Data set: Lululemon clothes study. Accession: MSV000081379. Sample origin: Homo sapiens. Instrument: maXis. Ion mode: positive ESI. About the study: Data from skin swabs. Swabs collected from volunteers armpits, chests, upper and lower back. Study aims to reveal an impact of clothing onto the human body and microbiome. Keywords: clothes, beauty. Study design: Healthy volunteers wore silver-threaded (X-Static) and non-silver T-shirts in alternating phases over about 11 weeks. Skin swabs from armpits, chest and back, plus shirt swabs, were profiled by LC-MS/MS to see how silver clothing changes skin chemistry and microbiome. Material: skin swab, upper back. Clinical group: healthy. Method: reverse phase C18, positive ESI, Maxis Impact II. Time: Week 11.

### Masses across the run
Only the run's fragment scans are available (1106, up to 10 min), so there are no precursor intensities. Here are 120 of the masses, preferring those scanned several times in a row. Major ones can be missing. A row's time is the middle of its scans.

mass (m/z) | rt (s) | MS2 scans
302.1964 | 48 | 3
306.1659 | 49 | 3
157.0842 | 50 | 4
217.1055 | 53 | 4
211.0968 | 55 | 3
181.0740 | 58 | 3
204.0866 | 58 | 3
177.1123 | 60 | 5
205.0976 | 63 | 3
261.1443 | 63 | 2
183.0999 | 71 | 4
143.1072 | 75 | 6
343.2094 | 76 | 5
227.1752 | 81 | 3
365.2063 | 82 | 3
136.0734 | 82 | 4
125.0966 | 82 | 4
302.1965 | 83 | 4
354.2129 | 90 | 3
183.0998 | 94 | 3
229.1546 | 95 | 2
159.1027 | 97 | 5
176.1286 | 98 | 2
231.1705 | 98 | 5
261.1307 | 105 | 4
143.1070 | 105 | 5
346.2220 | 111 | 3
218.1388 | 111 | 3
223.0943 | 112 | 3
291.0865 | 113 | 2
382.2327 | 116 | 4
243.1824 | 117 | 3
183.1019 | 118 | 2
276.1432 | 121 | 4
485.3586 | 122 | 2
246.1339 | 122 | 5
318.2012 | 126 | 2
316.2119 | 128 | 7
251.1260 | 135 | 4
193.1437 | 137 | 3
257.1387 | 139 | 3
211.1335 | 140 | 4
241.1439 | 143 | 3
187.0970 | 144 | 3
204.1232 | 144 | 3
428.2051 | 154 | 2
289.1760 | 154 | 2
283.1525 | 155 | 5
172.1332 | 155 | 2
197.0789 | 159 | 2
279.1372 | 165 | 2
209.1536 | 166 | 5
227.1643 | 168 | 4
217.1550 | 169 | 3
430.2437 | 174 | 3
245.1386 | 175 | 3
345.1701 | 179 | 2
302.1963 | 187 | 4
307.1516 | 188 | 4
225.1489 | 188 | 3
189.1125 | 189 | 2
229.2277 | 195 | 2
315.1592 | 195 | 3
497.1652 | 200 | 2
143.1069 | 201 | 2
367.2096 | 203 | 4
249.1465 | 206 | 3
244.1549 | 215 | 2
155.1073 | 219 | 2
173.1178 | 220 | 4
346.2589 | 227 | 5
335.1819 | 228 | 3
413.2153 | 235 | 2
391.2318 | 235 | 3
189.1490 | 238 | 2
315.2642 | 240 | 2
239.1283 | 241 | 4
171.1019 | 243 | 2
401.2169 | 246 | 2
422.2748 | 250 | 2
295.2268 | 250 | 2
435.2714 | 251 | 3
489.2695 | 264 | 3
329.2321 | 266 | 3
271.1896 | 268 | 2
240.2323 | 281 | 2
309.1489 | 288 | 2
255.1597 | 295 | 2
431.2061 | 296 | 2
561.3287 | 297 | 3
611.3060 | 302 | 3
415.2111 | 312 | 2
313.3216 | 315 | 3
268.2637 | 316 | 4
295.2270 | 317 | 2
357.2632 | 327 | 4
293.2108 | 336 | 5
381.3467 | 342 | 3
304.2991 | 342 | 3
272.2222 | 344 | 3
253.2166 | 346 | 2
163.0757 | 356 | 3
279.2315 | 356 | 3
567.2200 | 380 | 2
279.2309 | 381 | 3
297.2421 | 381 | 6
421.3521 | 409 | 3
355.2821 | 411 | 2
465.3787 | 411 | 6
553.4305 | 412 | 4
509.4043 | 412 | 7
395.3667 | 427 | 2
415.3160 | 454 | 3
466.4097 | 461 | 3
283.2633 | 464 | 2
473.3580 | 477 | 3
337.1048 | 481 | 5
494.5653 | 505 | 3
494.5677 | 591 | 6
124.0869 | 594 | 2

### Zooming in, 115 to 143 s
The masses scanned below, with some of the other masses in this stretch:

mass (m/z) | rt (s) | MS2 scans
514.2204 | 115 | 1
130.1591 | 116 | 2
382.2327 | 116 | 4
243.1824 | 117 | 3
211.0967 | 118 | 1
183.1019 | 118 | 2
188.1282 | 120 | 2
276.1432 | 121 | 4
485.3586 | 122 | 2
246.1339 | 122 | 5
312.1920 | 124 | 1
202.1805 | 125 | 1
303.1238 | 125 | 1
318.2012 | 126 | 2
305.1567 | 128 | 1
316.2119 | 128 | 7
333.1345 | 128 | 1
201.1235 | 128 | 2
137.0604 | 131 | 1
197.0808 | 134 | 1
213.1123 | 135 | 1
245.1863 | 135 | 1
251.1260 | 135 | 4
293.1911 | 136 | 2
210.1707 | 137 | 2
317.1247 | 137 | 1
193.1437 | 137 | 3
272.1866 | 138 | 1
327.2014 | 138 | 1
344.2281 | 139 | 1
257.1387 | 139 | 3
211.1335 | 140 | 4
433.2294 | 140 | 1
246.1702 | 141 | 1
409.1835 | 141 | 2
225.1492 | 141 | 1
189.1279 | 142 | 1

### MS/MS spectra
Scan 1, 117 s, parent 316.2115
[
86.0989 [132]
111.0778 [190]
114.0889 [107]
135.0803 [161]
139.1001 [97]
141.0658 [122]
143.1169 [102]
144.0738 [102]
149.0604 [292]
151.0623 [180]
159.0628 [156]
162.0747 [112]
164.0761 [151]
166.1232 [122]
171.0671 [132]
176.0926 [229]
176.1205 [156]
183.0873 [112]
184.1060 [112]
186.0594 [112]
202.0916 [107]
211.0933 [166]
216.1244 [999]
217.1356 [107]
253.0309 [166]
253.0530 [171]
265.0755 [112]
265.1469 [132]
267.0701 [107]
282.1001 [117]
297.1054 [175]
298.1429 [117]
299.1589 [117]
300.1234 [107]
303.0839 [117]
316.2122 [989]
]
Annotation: Best ion formula, uncertain: C16H30NO5+. A better scan would help confirm this.

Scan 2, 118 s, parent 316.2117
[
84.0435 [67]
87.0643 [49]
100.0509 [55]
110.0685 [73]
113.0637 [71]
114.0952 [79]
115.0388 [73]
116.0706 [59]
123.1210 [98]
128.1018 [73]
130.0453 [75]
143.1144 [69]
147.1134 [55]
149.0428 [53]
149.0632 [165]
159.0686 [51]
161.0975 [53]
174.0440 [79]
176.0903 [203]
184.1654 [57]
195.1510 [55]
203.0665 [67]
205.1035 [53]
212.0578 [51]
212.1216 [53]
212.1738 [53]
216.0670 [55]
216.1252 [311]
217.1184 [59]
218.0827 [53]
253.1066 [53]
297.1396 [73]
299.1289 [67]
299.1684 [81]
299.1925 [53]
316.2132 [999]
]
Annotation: Best ion formula, uncertain: C16H30NO5+.

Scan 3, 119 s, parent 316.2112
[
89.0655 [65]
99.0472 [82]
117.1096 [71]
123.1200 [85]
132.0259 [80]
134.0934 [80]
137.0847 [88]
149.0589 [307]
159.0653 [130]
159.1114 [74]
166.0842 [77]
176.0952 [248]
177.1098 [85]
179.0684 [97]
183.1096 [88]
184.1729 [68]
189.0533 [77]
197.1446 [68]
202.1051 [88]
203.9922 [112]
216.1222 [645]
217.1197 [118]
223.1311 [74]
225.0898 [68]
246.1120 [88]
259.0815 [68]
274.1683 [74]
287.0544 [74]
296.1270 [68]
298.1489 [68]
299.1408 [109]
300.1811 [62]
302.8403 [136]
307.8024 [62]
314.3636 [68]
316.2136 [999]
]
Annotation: Best ion formula, uncertain: C16H30NO5+.

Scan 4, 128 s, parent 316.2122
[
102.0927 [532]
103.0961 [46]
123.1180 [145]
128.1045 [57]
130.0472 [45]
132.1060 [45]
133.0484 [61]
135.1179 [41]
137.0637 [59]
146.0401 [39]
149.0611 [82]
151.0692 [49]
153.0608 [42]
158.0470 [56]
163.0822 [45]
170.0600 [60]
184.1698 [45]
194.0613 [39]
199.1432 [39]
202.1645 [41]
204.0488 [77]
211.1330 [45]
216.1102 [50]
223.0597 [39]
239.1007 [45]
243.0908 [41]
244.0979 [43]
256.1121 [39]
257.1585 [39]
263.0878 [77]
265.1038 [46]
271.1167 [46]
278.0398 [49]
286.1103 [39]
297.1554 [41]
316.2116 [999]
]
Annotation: Ion C16H30NO5+, likely [M+H]+ of C16H29NO5; structure open. A better scan would help confirm this.
Peak assignments: 316.2116 = C16H30NO5+ (precursor); 211.1330 = C12H19O3+; 184.1698 = C11H22NO+; 149.0611 = C9H9O2+; 135.1179 = C10H15+; 133.0484 = C5H9O4+; 123.1180 = C9H15+; 102.0927 = C5H12NO+
Ranked candidates for C16H29NO5 [M+H]+: COC(=O)CCC(=O)OCCN1C(C)(C)CC(O)CC1(C)C: 0.24; C=C(CC(=O)OC)OOCCN1C(C)(C)CC(O)CC1(C)C: 0.09; COC(=O)CCC(=O)OCCN1C(C)(C)CCC(O)C1(C)C: 0.03; other: 0.64

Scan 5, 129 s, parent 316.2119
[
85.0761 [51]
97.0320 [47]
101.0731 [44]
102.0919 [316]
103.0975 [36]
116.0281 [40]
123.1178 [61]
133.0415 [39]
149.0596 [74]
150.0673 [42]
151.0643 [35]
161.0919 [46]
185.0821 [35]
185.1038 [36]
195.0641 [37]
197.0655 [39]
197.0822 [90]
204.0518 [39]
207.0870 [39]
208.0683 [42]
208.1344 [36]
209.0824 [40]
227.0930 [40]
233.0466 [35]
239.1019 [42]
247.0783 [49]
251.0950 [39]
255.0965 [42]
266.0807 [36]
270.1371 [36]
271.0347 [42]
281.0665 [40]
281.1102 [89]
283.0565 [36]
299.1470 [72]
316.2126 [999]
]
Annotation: Best ion formula, uncertain: C16H30NO5+. A better scan would help confirm this.

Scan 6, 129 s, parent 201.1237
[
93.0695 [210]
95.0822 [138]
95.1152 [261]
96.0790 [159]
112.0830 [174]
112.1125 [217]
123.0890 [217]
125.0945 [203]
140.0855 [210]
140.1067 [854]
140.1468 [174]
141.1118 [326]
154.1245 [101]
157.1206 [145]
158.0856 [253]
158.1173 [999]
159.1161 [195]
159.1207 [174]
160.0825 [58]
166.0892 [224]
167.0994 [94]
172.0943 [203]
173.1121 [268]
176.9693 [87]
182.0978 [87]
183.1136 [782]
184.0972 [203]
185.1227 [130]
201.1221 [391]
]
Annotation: Ion C9H17N2O3+, likely [M+H]+ of C9H16N2O3; structure open.
Peak assignments: 201.1221 = C9H17N2O3+ (precursor); 184.0972 = C9H14NO3+ loss of NH3; 183.1136 = C9H15N2O2+ loss of H2O; 158.1173 = C8H16NO2+ loss of HNCO; 140.1067 = C8H14NO+ loss of CH3NO2; 125.0945 = C8H13O+ loss of CH4N2O2; 112.1125 = C7H14N+ loss of C2H3NO3; 96.0790 = C6H10N+; 93.0695 = C7H9+

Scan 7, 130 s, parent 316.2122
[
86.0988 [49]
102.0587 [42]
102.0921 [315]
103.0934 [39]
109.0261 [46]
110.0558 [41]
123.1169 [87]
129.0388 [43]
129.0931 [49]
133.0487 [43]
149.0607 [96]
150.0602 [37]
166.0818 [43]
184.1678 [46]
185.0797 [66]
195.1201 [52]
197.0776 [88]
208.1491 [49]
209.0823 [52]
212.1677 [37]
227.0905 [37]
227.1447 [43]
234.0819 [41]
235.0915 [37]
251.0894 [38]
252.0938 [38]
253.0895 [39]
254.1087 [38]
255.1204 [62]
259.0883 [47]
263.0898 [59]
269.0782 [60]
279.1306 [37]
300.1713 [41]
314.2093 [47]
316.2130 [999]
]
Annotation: Best ion formula, uncertain: C16H30NO5+. A better scan would help confirm this.

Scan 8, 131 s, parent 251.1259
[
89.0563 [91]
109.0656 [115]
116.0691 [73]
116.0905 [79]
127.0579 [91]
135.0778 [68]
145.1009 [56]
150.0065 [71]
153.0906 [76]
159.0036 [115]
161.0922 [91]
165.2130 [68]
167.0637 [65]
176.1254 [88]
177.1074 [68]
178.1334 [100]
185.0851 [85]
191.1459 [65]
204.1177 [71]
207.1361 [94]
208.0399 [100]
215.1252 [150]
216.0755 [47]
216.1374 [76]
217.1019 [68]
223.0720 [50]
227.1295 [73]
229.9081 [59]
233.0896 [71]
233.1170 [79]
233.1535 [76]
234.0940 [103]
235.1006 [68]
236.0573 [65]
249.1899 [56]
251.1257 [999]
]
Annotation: Best ion formula, uncertain: C12H20NaO4+. A better scan would help confirm this.

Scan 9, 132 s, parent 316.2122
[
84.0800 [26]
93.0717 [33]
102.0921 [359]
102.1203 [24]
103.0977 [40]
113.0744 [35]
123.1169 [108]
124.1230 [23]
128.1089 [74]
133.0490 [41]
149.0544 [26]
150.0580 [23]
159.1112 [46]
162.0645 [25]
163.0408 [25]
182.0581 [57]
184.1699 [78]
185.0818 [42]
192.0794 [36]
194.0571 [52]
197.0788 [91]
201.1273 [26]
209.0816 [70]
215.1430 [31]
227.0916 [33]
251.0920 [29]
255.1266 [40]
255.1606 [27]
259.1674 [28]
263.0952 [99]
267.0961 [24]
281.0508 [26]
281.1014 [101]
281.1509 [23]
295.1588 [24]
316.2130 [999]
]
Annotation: Ion C16H30NO5+, likely [M+H]+ of C16H29NO5; structure open. A better scan would help confirm this.
Peak assignments: 316.2130 = C16H30NO5+ (precursor); 255.1606 = C14H23O4+ loss of C2H7NO; 215.1430 = C15H19O+; 201.1273 = C14H17O+; 185.0818 = C9H13O4+; 184.1699 = C11H22NO+; 163.0408 = C9H7O3+; 133.0490 = C5H9O4+; 128.1089 = C7H14NO+; 123.1169 = C9H15+; 102.0921 = C5H12NO+; 93.0717 = C7H9+; 84.0800 = C5H10N+
Ranked candidates for C16H29NO5 [M+H]+: COC(=O)CCC(=O)OCCN1C(C)(C)CC(O)CC1(C)C: 0.09; CC1(C)CC(OC(=O)CCCC(=O)O)CC(C)(C)N1CCO (in silico): 0.03; other: 0.88

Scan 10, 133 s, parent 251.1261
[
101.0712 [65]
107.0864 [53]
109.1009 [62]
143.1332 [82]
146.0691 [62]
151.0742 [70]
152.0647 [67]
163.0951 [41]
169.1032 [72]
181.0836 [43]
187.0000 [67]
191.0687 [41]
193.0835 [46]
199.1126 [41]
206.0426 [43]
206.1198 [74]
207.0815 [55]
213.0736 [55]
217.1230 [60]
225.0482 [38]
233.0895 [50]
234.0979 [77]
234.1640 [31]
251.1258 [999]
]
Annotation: Best ion formula, uncertain: C12H20NaO4+. A better scan would help confirm this.

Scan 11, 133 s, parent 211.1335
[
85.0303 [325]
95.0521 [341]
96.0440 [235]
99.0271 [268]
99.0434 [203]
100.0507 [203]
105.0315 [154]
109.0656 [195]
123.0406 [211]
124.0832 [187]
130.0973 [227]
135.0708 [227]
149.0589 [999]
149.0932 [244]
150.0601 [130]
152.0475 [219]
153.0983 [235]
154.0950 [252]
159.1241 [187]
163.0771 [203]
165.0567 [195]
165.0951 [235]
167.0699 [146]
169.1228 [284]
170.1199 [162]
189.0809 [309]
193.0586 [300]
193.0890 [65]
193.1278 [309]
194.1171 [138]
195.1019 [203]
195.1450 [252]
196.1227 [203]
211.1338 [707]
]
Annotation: Best ion formula, uncertain: C12H19O3+. Some main peaks are unassigned, so the spectrum may be mixed.

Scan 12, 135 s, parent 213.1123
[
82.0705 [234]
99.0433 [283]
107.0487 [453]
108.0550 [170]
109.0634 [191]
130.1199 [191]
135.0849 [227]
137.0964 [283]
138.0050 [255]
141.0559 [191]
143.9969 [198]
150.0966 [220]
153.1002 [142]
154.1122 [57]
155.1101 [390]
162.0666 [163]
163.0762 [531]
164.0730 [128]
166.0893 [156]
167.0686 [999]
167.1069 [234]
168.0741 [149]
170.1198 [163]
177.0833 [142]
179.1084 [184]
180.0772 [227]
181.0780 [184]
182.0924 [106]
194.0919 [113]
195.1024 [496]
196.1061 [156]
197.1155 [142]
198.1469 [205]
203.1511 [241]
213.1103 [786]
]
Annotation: The ion is C11H17O4+.
Peak assignments: 213.1103 = C11H17O4+ (precursor); 195.1024 = C11H15O3+ loss of H2O; 167.1069 = C10H15O2+ loss of CH2O2; 167.0686 = C9H11O3+ loss of C2H6O; 163.0762 = C10H11O2+; 141.0559 = C7H9O3+ loss of C4H8O; 137.0964 = C9H13O+ loss of C2H4O3; 109.0634 = C7H9O+; 107.0487 = C7H7O+; 99.0433 = C5H7O2+
Ranked candidates for C11H16O4 [M+H]+: 4-(3-hydroxypropyl)-2,6-dimethoxyphenol, COc1cc(CCCO)cc(OC)c1O: 0.20; other: 0.80

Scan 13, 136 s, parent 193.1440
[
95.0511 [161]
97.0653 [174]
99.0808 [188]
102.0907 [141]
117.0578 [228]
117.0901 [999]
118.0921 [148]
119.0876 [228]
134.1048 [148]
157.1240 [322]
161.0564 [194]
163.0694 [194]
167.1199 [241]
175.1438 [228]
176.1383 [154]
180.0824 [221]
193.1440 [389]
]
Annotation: Losses from the precursor: 2 H2O to 157.1240. No formula scored well. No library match.

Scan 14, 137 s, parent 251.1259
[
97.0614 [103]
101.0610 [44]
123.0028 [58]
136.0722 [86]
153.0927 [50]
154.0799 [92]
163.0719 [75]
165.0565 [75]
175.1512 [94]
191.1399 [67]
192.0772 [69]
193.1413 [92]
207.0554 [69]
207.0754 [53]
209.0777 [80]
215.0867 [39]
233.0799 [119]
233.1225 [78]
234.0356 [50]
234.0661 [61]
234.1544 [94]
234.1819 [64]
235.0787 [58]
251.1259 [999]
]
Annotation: Best ion formula, uncertain: C12H20NaO4+. A better scan would help confirm this.

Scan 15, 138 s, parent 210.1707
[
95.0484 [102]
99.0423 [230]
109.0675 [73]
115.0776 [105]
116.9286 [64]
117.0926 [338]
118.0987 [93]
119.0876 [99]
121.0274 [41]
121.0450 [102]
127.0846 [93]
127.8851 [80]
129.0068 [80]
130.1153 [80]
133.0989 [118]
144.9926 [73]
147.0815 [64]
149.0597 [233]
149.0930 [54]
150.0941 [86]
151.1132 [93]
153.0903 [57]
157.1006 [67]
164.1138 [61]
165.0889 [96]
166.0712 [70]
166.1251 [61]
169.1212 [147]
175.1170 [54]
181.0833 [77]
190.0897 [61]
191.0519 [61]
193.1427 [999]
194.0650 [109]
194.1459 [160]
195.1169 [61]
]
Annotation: Losses from the precursor: NH3 to 193.1427. No formula scored well. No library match.

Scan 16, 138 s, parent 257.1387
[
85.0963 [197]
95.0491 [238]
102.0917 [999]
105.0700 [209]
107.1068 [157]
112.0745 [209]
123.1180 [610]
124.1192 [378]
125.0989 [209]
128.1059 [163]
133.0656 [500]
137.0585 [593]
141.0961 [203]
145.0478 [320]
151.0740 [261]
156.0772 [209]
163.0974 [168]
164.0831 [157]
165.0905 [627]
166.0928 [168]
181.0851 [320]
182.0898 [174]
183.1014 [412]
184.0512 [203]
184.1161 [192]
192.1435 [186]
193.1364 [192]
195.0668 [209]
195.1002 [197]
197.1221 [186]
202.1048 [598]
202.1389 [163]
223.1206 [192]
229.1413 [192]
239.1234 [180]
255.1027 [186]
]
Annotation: Best ion formula, uncertain: C13H21O5+.

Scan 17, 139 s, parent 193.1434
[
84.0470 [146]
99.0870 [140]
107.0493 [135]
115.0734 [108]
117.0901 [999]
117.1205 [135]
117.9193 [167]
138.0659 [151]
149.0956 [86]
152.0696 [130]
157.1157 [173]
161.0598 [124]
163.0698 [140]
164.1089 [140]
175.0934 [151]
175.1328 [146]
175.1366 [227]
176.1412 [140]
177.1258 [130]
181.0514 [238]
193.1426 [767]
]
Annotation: Losses from the precursor: H2O to 175.1328. Formula candidates: C9H21O4+ 0.11. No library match.

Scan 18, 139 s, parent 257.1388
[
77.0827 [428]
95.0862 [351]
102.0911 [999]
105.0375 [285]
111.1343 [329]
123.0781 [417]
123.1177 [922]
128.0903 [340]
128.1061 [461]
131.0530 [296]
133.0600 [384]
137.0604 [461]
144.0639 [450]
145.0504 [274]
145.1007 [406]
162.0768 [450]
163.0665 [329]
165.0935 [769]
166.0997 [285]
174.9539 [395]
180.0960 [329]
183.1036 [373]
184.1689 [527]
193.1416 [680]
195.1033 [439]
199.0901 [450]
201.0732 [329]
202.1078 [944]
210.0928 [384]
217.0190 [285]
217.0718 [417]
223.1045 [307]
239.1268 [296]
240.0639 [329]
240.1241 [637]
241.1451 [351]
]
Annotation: Best ion formula, uncertain: C13H21O5+. A better scan would help confirm this. Some main peaks are unassigned, so the spectrum may be mixed.

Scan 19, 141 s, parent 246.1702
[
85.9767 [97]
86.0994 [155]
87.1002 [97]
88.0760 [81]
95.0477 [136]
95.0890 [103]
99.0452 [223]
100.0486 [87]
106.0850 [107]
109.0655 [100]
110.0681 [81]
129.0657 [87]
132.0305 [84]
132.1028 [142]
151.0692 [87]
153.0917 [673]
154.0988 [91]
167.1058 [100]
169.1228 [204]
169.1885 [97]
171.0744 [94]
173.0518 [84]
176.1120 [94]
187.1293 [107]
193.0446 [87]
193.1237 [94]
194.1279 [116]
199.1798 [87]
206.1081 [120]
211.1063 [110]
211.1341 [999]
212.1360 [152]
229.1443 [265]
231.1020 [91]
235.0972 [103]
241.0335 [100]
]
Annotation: The ion is C12H24NO4+.
Peak assignments: 229.1443 = C12H21O4+ loss of NH3; 211.1341 = C12H19O3+ loss of H2O + NH3; 193.1237 = C12H17O2+ loss of 2 H2O + NH3; 169.1228 = C10H17O2+ loss of C2H7NO2; 167.1058 = C10H15O2+; 153.0917 = C9H13O2+; 132.1028 = C6H14NO2+; 132.0305 = C4H6NO4+; 109.0655 = C7H9O+; 106.0850 = C4H12NO2+; 99.0452 = C5H7O2+; 95.0477 = C6H7O+; 88.0760 = C4H10NO+

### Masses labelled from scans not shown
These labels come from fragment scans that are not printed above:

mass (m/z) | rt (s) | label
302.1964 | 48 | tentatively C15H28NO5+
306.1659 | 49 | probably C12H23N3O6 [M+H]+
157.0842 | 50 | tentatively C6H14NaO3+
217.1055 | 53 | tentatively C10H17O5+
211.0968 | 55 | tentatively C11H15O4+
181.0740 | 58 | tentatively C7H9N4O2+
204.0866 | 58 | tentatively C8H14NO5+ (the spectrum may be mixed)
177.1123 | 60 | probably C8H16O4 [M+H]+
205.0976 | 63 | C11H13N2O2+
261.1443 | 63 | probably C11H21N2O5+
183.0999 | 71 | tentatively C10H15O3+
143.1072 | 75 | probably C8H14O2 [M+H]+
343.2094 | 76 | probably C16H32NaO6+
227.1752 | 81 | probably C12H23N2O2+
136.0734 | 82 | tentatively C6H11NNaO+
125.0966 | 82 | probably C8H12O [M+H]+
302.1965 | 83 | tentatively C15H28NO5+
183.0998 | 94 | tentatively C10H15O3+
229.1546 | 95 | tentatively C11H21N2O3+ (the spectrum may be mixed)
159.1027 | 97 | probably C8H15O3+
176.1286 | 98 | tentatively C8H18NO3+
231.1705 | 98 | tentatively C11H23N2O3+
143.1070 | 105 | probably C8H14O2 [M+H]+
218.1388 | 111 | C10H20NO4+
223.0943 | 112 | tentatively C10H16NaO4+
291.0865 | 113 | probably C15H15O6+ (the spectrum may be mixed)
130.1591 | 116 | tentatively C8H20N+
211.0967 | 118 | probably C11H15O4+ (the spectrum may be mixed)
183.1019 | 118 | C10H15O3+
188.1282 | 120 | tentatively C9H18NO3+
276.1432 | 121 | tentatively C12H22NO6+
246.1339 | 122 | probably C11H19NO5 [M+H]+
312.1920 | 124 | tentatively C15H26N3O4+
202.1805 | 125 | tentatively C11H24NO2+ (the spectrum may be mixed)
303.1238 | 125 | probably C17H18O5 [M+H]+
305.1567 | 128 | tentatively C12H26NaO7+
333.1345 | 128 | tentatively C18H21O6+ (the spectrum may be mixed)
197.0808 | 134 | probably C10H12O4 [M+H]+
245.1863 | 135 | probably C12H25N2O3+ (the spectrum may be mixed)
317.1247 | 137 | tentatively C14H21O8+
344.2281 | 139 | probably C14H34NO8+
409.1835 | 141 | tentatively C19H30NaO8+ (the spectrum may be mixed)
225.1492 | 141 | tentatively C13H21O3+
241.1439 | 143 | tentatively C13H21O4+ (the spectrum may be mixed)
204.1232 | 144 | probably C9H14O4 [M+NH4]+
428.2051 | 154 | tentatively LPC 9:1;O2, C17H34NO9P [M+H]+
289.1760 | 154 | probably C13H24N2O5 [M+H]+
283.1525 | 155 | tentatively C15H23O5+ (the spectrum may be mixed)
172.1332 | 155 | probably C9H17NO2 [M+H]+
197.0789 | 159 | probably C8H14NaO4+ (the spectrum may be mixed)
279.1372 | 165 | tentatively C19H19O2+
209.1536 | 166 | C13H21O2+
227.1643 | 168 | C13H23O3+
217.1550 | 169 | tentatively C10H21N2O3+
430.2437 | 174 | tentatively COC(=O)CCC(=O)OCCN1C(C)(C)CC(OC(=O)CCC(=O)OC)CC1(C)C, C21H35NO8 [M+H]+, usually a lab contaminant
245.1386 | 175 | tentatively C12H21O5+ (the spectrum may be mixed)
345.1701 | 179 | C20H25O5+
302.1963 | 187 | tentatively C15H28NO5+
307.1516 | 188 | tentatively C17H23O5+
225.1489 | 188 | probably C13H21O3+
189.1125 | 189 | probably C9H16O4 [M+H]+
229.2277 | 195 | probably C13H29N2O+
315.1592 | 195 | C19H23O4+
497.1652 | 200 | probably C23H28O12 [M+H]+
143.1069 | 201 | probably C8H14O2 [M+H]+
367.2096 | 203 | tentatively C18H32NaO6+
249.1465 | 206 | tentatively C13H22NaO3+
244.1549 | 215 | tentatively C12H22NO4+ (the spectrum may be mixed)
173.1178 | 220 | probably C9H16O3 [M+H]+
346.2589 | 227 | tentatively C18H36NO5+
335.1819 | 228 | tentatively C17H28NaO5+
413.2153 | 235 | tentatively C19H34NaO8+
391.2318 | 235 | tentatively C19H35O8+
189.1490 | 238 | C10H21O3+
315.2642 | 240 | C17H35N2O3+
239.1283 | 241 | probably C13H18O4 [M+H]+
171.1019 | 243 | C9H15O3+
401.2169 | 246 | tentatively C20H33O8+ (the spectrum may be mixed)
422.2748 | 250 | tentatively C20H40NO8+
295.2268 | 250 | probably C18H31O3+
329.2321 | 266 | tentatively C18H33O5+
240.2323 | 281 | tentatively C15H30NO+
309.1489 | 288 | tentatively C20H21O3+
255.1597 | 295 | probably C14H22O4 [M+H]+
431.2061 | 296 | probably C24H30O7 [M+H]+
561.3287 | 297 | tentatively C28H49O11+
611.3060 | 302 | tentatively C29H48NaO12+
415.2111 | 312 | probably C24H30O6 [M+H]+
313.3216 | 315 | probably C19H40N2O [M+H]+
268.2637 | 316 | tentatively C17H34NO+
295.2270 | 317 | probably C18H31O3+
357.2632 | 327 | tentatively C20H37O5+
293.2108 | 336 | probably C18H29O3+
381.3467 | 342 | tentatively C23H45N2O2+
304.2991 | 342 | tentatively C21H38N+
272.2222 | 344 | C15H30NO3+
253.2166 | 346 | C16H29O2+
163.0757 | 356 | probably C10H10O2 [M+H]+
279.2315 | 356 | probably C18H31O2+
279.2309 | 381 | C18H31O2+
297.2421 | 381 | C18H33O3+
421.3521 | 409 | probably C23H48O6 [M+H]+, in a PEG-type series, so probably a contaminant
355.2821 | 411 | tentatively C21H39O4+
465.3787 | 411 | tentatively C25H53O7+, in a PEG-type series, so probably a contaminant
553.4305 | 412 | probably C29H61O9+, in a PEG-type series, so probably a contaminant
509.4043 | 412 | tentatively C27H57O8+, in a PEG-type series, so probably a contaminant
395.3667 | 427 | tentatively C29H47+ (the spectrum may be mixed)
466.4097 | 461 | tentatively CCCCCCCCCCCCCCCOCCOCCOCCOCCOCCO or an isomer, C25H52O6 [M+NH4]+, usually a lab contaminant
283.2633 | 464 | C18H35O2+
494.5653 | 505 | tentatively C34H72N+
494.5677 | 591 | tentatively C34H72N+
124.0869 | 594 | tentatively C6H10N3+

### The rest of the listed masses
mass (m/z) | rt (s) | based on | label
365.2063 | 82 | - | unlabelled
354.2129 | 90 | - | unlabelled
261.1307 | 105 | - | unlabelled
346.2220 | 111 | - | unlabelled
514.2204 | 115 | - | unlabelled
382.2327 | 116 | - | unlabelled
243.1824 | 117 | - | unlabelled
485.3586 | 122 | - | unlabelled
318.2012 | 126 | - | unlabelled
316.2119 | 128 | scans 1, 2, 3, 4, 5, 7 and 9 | probably C16H29NO5 [M+H]+
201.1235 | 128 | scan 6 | probably C9H16N2O3 [M+H]+
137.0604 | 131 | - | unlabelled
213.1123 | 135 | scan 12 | C11H17O4+
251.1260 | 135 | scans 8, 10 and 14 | tentatively C12H20NaO4+
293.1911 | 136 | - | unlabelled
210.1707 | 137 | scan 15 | unlabelled
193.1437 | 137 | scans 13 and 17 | unlabelled
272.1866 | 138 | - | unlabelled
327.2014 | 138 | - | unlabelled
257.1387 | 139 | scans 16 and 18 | tentatively C13H21O5+
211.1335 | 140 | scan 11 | tentatively C12H19O3+ (the spectrum may be mixed)
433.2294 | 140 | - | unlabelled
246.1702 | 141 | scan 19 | C12H24NO4+
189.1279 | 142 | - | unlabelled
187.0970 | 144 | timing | probably [M+H]+ of the molecule that gives 204.1232 (C9H14O4)
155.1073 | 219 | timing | probably [M+H-H2O]+ of the molecule that gives 173.1178 (C9H16O3)
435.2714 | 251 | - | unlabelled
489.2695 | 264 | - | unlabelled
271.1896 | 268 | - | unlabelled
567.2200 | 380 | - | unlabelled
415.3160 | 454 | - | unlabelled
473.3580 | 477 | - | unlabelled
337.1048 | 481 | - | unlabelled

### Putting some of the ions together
- At 144 s, 2 masses probably come from one molecule, C9H14O4: 204.1232 [M+NH4]+ and 187.0970 [M+H]+.
- At 220 s, 2 masses probably come from one molecule, C9H16O3: 173.1178 [M+H]+ and 155.1073 [M+H-H2O]+.